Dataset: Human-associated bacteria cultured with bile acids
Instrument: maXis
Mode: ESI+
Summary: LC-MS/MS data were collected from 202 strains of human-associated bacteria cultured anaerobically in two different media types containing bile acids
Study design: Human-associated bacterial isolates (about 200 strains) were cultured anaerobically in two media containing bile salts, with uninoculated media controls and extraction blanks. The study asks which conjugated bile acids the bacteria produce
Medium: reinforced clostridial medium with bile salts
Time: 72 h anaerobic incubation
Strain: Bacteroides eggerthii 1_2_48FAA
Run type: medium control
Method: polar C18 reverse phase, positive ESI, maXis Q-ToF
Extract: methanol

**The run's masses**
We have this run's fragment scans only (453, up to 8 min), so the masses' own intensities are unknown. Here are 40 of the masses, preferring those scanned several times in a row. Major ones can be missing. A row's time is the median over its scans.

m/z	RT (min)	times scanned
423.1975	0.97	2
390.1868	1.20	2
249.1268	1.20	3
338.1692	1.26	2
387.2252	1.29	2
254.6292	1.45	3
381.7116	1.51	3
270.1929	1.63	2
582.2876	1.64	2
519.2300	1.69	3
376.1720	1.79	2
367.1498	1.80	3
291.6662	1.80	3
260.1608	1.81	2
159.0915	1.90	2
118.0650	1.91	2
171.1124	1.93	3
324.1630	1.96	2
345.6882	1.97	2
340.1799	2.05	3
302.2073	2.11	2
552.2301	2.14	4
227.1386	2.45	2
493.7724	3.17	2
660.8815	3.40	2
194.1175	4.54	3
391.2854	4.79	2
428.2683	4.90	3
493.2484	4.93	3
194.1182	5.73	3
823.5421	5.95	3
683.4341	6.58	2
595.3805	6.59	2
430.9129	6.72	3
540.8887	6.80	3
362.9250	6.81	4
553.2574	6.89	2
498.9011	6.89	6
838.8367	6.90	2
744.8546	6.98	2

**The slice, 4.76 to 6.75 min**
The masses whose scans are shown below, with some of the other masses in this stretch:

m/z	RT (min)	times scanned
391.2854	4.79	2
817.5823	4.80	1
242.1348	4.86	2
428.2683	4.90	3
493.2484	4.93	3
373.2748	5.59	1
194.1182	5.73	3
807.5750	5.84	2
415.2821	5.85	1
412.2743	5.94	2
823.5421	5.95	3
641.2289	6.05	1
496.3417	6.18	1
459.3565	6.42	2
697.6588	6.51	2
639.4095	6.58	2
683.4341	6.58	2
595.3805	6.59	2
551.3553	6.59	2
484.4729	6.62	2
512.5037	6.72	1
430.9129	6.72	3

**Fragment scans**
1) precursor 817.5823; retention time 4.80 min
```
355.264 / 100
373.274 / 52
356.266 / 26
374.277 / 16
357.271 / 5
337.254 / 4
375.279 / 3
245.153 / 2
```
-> Ion formula C48H81O10+; adduct and structure open.
Fragment ions:
373.274 = C24H37O3+
355.264 = C24H35O2+

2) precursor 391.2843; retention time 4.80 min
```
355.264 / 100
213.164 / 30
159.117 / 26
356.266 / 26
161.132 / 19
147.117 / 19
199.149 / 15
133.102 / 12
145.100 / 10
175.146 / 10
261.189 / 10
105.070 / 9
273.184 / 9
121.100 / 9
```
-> [M+H-H2O]+, C24H40O5, CC(CCC(=O)O)C1CCC2C3C(O)CC4CC(O)CCC4(C)C3CC(O)C12C, cholic acid [level 2] The isomer CC(CCC(=O)O)C1CCC2(O)C3C(O)CC4CC(O)CCC4(C)C3CCC12C fits about as well.
Fragment ions:
355.264 = C24H35O2+ (loss of 2 H2O)
273.184 = C18H25O2+ (loss of C6H14O2)
213.164 = C16H21+ (loss of C8H18O4)
199.149 = C15H19+ (loss of C9H20O4)
161.132 = C12H17+
159.117 = C12H15+
147.117 = C11H15+
133.102 = C10H13+
105.070 = C8H9+

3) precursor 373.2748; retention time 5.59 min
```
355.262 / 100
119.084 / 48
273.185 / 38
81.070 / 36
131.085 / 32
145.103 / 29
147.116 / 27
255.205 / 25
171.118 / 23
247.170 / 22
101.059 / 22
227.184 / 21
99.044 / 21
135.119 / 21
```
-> Ion formula C24H37O3+; adduct and structure open.
Fragment ions:
355.262 = C24H35O2+ (loss of H2O)
273.185 = C18H25O2+ (loss of C6H12O)
247.170 = C16H23O2+ (loss of C8H14O)
131.085 = C10H11+
101.059 = C5H9O2+
99.044 = C5H7O2+
81.070 = C6H9+

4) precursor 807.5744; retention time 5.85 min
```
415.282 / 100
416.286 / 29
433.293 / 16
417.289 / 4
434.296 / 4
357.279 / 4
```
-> Ion formula C48H80NaO8+; adduct and structure open. Class: Steroids and steroid derivatives.

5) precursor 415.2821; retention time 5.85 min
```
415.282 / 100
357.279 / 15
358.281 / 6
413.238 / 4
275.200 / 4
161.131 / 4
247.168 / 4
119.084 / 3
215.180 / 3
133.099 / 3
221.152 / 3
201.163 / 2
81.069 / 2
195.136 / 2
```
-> [M+Na]+ of C24H40O4: ChenoDeoxyCholic acid, CC(CCC(=O)O)C1CCC2C3C(O)CC4CC(O)CCC4(C)C3CCC12C, or an isomer much like it.
Fragment ions:
415.282 = precursor
357.279 = C24H37O2+
275.200 = C18H27O2+ (loss of C6H13NaO2)
221.152 = C12H22NaO2+ (loss of C12H18O2)
215.180 = C16H23+
201.163 = C15H21+
195.136 = C10H20NaO2+

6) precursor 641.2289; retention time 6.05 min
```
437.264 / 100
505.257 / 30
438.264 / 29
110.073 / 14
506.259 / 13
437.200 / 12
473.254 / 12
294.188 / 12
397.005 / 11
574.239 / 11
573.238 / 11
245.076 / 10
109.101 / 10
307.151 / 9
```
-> C34H36F3N2O5S+ fits the precursor's mass; [M+H]+ of C34H35F3N2O5S. Structure not assigned.
Fragment ions:
574.239 = C34H34F2NO5+ (loss of H2FNS)
109.101 = C8H13+

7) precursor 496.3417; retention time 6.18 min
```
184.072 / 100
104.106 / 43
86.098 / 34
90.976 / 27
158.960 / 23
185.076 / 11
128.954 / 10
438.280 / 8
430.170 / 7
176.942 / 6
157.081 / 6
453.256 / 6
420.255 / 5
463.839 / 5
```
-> [M+H]+ of LPC 16:0, C24H50NO7P (rule-based lipid annotation). Branching and the place of the chain on the backbone are not determined.

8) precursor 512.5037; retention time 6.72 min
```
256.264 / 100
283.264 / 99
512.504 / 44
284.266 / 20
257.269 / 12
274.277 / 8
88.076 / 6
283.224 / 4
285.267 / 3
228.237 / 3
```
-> Ion formula C32H66NO3+; adduct and structure open.
Fragment ions:
512.504 = precursor
283.264 = C18H35O2+
256.264 = C16H34NO+
88.076 = C4H10NO+

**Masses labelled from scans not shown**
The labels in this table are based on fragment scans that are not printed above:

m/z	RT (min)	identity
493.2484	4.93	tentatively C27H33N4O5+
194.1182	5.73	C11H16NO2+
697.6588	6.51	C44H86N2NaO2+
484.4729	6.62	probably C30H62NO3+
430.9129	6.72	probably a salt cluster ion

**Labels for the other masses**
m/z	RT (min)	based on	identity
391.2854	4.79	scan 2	putatively cholic acid or an isomer, C24H40O5 [M+H-H2O]+
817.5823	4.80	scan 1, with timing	probably [2M+H]+ of the molecule that gives 391.2854 (putatively cholic acid or an isomer)
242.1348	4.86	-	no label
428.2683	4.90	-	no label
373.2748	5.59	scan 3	C24H37O3+
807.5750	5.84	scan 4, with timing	probably [2M+Na]+ of the molecule that gives 415.2821 (ChenoDeoxyCholic acid or an isomer)
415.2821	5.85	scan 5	ChenoDeoxyCholic acid or an isomer, C24H40O4 [M+Na]+
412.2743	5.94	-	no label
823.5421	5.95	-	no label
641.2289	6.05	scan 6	probably C34H35F3N2O5S [M+H]+
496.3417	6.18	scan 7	LPC 16:0, C24H50NO7P [M+H]+
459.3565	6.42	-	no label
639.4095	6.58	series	likely an ethoxylated polymer, in a series with steps of C2H4O
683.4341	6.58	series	likely an ethoxylated polymer, in a series with steps of C2H4O
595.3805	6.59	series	likely an ethoxylated polymer, in a series with steps of C2H4O
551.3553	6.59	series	likely an ethoxylated polymer, in a series with steps of C2H4O
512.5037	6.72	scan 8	C32H66NO3+

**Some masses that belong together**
- At 4.79 min, 2 masses probably come from one molecule, putatively cholic acid or an isomer (C24H40O5): 391.2854 [M+H-H2O]+ and 817.5823 [2M+H]+.
- At 5.85 min, 2 masses probably come from one molecule, ChenoDeoxyCholic acid or an isomer (C24H40O4): 415.2821 [M+Na]+ and 807.5750 [2M+Na]+.